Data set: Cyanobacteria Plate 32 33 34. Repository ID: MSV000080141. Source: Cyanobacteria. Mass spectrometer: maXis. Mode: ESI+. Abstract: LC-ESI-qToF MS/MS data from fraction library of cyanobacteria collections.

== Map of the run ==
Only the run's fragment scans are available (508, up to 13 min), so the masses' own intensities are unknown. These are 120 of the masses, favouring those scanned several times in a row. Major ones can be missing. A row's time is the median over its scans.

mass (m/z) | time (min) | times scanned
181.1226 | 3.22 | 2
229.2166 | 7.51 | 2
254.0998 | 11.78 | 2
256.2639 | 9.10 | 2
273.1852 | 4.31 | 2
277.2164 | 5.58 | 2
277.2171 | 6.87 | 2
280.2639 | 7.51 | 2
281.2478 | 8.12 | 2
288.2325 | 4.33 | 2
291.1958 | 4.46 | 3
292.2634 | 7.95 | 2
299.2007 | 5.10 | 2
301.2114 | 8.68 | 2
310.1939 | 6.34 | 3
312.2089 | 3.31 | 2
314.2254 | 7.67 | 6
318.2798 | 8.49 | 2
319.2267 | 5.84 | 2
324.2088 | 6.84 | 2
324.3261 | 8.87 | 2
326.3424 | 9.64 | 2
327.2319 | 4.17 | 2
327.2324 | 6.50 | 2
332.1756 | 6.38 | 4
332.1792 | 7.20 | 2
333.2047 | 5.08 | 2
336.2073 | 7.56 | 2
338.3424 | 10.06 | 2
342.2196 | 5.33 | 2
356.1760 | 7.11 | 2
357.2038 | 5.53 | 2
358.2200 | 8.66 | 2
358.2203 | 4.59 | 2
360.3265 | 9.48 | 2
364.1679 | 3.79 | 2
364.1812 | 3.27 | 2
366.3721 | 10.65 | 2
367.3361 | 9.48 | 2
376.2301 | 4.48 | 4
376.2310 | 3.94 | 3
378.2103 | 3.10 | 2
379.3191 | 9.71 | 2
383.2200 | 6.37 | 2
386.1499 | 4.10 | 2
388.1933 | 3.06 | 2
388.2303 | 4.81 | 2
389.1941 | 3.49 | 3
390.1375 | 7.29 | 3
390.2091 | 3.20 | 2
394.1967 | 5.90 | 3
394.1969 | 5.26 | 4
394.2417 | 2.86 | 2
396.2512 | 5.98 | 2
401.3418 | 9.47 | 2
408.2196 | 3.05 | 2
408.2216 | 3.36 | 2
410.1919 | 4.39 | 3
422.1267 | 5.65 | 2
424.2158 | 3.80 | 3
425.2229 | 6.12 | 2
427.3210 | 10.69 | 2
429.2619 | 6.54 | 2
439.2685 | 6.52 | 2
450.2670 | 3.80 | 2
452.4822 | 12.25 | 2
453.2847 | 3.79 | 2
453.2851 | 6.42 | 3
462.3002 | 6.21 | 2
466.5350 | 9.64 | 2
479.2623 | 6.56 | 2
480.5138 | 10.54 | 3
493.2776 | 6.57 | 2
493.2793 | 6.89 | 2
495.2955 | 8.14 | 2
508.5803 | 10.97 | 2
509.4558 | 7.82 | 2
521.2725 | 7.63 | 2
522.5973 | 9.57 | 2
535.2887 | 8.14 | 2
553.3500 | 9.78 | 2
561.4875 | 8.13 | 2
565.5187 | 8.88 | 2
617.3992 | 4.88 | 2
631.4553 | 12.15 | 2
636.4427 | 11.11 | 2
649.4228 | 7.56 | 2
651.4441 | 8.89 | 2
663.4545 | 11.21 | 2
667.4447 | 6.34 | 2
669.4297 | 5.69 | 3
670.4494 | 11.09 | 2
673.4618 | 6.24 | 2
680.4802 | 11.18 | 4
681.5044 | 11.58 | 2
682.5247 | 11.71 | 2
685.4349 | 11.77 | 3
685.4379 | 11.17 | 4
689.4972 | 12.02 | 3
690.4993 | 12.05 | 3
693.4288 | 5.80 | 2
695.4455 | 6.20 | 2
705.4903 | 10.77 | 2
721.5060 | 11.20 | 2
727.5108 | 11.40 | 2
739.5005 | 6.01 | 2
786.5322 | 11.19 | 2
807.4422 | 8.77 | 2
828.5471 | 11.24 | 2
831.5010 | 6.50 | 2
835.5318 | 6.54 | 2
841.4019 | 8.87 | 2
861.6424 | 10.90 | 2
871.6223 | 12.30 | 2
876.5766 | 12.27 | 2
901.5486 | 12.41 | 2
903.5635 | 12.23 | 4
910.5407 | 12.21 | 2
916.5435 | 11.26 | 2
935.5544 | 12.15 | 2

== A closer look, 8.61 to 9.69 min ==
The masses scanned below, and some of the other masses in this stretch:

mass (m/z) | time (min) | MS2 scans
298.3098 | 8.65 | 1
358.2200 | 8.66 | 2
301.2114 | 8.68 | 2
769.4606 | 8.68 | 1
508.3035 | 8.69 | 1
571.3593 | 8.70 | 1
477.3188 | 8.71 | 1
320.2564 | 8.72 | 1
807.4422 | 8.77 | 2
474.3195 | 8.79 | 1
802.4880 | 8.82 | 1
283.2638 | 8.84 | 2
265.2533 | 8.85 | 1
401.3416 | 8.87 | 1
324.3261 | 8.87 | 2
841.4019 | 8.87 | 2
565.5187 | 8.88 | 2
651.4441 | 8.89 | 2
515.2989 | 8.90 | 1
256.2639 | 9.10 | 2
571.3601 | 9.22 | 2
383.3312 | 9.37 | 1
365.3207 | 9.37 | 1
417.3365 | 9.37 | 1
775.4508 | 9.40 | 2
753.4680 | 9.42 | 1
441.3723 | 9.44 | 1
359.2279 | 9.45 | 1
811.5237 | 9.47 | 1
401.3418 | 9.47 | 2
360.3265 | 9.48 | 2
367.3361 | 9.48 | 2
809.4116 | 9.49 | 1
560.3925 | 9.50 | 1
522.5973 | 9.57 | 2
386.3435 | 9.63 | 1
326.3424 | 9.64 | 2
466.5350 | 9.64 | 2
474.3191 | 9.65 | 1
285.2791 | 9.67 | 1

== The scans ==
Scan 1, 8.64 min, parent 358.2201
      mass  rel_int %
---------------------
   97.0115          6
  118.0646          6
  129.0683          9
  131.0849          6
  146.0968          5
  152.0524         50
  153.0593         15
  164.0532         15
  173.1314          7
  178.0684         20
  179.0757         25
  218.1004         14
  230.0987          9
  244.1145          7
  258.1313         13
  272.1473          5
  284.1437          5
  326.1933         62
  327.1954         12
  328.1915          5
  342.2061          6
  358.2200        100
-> C22H32NOS+; most likely C22H31NOS as [M+H]+. No structure assigned.
Peak formulas, by exact mass:
358.2200 precursor
326.1933 C21H28NS+ loss of CH4O
272.1473 C17H22NS+ loss of C5H10O
258.1313 C16H20NS+
244.1145 C15H18NS+
230.0987 C14H16NS+
218.1004 C13H16NS+
179.0757 C10H13NS+•
178.0684 C10H12NS+
173.1314 C13H17+
164.0532 C9H10NS+
152.0524 C8H10NS+
146.0968 C10H12N+
131.0849 C10H11+
118.0646 C8H8N+
97.0115 C5H5S+
Structure candidates for C22H31NOS [M+H]+, most likely first:
11% C=CCC(CCC=CC=CCCC=Cc1csc(C2CC2C)n1)OC (in silico)
10% C=CCC(O)CCC(C)=CC=CCCC=Cc1csc(C2CC2C)n1
79% not listed

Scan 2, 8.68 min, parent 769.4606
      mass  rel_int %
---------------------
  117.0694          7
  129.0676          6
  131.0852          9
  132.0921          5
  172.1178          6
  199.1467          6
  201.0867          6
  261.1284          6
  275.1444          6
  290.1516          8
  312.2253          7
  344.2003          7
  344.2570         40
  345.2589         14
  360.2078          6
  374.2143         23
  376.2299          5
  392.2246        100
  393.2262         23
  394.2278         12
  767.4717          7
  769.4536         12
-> Small ions: 131.0852 C10H11+, 117.0694 C9H9+. Formula: undetermined. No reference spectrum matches.

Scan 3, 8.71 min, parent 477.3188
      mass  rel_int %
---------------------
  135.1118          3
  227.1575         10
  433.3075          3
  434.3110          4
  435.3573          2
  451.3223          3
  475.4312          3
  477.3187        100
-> Mass differences fit HNCO to 434.3110. Small ions: 135.1118 C5H15N2O2+. Formula: undetermined. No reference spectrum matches.

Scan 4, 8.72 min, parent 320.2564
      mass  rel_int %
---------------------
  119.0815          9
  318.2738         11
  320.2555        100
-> Ion formula C18H35NNaO2+; adduct and structure open. This ion alone may not settle the call.

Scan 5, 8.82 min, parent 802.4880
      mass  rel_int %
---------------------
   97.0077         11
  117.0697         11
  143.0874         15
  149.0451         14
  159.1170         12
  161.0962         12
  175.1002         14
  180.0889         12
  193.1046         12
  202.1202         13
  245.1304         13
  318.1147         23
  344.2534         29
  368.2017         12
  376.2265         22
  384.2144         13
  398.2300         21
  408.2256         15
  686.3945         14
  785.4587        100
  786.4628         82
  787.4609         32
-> Mass differences fit NH3 to 785.4587. Small ions: 159.1170 C12H15+, 117.0697 C9H9+. Formula: undetermined. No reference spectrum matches.

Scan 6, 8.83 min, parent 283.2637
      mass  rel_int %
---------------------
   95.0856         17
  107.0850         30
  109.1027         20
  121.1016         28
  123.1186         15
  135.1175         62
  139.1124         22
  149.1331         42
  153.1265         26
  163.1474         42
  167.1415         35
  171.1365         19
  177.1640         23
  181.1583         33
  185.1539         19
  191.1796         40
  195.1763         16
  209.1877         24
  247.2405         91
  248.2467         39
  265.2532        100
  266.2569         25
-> Ion formula C18H35O2+; adduct and structure open.
Peak formulas, by exact mass:
265.2532 C18H33O+ loss of H2O
247.2405 C18H31+ loss of 2 H2O
185.1539 C11H21O2+ loss of C7H14
181.1583 C12H21O+
153.1265 C10H17O+
149.1331 C11H17+
139.1124 C9H15O+
135.1175 C10H15+
121.1016 C9H13+
107.0850 C8H11+
95.0856 C7H11+

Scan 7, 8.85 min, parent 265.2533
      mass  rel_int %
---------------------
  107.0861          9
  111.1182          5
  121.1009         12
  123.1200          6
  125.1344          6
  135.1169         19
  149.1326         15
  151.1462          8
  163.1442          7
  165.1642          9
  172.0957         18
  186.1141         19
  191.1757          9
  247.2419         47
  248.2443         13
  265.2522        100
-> Ion formula C18H33O+; adduct and structure open.
Peak formulas, by exact mass:
265.2522 precursor
247.2419 C18H31+ loss of H2O
165.1642 C12H21+
149.1326 C11H17+
135.1169 C10H15+
121.1009 C9H13+
107.0861 C8H11+

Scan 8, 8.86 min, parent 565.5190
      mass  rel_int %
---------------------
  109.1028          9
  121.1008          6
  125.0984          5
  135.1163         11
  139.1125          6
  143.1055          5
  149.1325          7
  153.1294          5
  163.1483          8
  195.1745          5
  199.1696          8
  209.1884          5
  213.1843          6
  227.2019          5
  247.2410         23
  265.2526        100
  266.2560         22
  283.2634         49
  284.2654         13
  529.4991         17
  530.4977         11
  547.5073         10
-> Ion formula C36H69O4+; adduct and structure open.
Peak formulas, by exact mass:
547.5073 C36H67O3+ loss of H2O
529.4991 C36H65O2+ loss of 2 H2O
283.2634 C18H35O2+
265.2526 C18H33O+
247.2410 C18H31+
227.2019 C14H27O2+
213.1843 C13H25O2+
199.1696 C12H23O2+
195.1745 C13H23O+
163.1483 C12H19+
149.1325 C11H17+
143.1055 C8H15O2+
139.1125 C9H15O+
135.1163 C10H15+
121.1008 C9H13+

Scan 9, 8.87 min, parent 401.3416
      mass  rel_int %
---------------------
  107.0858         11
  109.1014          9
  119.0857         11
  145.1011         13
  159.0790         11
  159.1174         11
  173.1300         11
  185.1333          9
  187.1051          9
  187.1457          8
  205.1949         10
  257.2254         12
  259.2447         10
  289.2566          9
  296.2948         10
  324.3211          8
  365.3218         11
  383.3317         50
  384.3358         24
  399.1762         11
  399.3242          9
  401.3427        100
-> Ion formula C27H45O2+; adduct and structure open.

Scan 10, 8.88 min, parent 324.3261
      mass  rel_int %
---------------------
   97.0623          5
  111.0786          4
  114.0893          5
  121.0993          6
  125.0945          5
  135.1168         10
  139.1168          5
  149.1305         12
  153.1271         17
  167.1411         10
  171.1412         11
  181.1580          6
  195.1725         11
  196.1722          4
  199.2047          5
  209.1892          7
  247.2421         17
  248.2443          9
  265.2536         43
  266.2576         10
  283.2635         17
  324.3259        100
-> Ion formula probably C21H42NO+. This scan alone may not settle the call.

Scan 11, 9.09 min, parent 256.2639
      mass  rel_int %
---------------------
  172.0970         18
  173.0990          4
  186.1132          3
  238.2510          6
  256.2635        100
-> Ion formula probably C16H34NO+.

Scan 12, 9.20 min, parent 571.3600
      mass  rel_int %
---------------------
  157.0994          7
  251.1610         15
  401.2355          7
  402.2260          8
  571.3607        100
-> C32H52NaO7+; most likely C32H52O7 as [M+Na]+. No structure assigned. This scan alone may not settle the call.
Peak formulas, by exact mass:
571.3607 precursor
251.1610 C13H24NaO3+

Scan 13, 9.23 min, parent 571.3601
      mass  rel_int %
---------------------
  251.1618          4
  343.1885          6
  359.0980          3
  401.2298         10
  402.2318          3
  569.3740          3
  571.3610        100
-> C32H52NaO7+; most likely C32H52O7 as [M+Na]+. No structure assigned.
Peak formulas, by exact mass:
571.3610 precursor
251.1618 C13H24NaO3+

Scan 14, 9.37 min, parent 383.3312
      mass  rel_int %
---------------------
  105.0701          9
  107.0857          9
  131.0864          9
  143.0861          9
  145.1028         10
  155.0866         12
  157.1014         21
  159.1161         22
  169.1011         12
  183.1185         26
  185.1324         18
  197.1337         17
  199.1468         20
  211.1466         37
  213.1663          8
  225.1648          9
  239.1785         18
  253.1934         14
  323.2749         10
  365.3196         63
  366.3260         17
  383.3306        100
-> Ion formula C27H43O+; adduct and structure open. Likely class: Steroids and steroid derivatives.
Peak formulas, by exact mass:
383.3306 precursor
365.3196 C27H41+ loss of H2O
323.2749 C24H35+ loss of C3H8O
253.1934 C19H25+
239.1785 C18H23+
225.1648 C17H21+
211.1466 C16H19+
199.1468 C15H19+
197.1337 C15H17+
185.1324 C14H17+
169.1011 C13H13+
159.1161 C12H15+
157.1014 C12H13+
143.0861 C11H11+
131.0864 C10H11+
107.0857 C8H11+
105.0701 C8H9+
Structure candidates, most likely first:
16% CC(C)CCCC(C)C1CC=C2C3=C(CCC21C)C1(C)CCC(O)CC1=CC3 as [M+H]+
8% 7alpha,12alpha-dihydroxy-5beta-cholestan-3-one, CC(C)CCCC(C)C1CCC2C3C(O)CC4CC(=O)CCC4(C)C3CC(O)C12C as [M+H-2H2O]+
5% Cholesta-5,7-diene-1,3-diol, CC(C)CCCC(C)C1CCC2C3=CC=C4CC(O)CC(O)C4(C)C3CCC21C as [M+H-H2O]+
71% not listed

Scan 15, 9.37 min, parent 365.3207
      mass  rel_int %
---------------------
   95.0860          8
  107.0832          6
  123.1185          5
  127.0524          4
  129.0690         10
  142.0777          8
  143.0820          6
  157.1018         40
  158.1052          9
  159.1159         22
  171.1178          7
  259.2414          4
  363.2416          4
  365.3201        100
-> Ion formula probably C27H41+.
Peak formulas, by exact mass:
365.3201 precursor
259.2414 C19H31+
171.1178 C13H15+
159.1159 C12H15+
157.1018 C12H13+
142.0777 C11H10+•
129.0690 C10H9+
95.0860 C7H11+

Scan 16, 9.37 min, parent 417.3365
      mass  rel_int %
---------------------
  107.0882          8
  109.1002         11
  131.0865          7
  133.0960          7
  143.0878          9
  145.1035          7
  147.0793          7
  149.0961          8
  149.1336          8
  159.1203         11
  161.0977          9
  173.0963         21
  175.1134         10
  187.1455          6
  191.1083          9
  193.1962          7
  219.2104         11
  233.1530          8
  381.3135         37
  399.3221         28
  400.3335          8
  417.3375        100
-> Ion formula C27H45O3+; adduct and structure open.

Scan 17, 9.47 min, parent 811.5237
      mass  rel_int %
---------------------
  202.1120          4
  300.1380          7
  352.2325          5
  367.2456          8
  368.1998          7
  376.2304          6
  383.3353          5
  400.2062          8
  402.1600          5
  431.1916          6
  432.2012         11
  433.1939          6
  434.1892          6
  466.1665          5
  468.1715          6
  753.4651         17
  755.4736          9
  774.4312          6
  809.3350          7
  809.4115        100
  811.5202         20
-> Ion formula probably C46H77NaO8P+. This ion alone may not settle the call.

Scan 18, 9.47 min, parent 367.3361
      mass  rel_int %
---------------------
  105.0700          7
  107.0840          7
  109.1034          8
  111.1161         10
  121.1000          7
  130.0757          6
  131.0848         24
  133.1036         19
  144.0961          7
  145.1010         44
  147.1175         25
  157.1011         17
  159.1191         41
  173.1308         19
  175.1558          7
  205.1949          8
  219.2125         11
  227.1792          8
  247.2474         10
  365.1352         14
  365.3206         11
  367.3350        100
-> Ion formula probably C27H43+.

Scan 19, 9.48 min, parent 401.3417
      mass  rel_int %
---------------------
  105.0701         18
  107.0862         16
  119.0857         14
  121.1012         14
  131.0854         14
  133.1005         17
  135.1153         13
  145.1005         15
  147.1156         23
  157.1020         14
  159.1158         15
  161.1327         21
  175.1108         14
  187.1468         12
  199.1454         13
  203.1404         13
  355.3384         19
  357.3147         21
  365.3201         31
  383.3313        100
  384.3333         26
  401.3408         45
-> Ion formula C27H45O2+; adduct and structure open.
Peak formulas, by exact mass:
401.3408 precursor
383.3313 C27H43O+ loss of H2O
365.3201 C27H41+ loss of 2 H2O
357.3147 C25H41O+ loss of C2H4O
187.1468 C14H19+
175.1108 C12H15O+
161.1327 C12H17+
159.1158 C12H15+
157.1020 C12H13+
145.1005 C11H13+
133.1005 C10H13+
131.0854 C10H11+
121.1012 C9H13+
119.0857 C9H11+
107.0862 C8H11+
105.0701 C8H9+

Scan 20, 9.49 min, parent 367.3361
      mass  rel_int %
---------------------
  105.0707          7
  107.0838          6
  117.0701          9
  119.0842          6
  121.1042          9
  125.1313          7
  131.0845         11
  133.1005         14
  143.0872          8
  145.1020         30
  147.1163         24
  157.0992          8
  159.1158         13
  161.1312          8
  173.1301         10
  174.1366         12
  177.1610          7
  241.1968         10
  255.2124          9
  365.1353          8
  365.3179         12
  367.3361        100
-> Ion formula C27H43+; adduct and structure open. Likely class: Steroids and steroid derivatives.
Peak formulas, by exact mass:
367.3361 precursor
255.2124 C19H27+
159.1158 C12H15+
147.1163 C11H15+
145.1020 C11H13+
133.1005 C10H13+
131.0845 C10H11+
125.1313 C9H17+
117.0701 C9H9+
105.0707 C8H9+

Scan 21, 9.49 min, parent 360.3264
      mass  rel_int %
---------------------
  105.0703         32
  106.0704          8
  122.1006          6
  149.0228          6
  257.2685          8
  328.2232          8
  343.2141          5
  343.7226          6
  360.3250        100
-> Ion formula C24H42NO+; adduct and structure open. This scan alone may not settle the call.

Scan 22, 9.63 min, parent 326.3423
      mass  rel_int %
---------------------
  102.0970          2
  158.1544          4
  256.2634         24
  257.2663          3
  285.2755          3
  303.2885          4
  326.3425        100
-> C21H44NO+; most likely C21H43NO as [M+H]+. No structure assigned. Likely class: Fatty Acyls.
Peak formulas, by exact mass:
326.3425 precursor
256.2634 C16H34NO+ loss of C5H10
158.1544 C9H20NO+
Structure candidates for C21H43NO [M+H]+, most likely first:
16% amylamine-C16:0, CCCCCCCCCCCCCCCC(=O)NCCCCC
10% N-(3-methylbutyl)hexadecanamide, CCCCCCCCCCCCCCCC(=O)NCCC(C)C
6% CCCCCCCCCCCCCCCC(=O)NCC(C)CC (in silico)
68% not listed

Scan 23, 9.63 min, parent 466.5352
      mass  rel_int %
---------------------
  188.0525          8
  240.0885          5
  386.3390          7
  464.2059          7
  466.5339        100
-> Ion formula probably C32H68N+.

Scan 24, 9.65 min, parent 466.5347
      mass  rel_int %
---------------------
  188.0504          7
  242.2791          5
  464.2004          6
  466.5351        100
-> Ion formula C32H68N+; adduct and structure open.

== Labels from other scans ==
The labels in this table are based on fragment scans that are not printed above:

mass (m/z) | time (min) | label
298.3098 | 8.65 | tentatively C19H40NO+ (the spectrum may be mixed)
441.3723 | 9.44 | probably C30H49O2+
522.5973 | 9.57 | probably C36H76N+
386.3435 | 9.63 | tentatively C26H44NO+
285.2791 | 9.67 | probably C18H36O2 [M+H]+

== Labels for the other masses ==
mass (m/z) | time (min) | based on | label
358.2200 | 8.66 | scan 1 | probably C22H31NOS [M+H]+
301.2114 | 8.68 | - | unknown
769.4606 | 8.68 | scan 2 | unknown
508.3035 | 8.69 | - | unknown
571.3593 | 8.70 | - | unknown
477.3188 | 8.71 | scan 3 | unknown
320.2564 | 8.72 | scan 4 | probably C18H35NNaO2+
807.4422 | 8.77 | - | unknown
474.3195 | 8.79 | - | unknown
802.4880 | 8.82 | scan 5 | unknown
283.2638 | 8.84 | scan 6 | C18H35O2+
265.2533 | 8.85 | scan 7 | C18H33O+
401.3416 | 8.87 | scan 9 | probably C27H45O2+
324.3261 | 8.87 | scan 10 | tentatively C21H42NO+
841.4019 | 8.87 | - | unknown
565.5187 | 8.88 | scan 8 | C36H69O4+
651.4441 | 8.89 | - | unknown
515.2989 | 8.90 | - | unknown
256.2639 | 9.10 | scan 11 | tentatively C16H34NO+
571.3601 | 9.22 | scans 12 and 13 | probably C32H52O7 [M+Na]+
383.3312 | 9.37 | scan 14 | C27H43O+
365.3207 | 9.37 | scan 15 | tentatively C27H41+
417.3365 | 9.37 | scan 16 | probably C27H45O3+
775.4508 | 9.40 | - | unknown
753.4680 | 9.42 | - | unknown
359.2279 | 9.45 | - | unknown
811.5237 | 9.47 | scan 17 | tentatively C46H77NaO8P+
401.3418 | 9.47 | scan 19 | C27H45O2+
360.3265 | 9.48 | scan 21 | probably C24H42NO+
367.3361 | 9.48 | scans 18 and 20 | tentatively C27H43+
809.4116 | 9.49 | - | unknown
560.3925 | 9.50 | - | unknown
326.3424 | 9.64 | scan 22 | probably C21H43NO [M+H]+
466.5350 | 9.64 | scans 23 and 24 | tentatively C32H68N+
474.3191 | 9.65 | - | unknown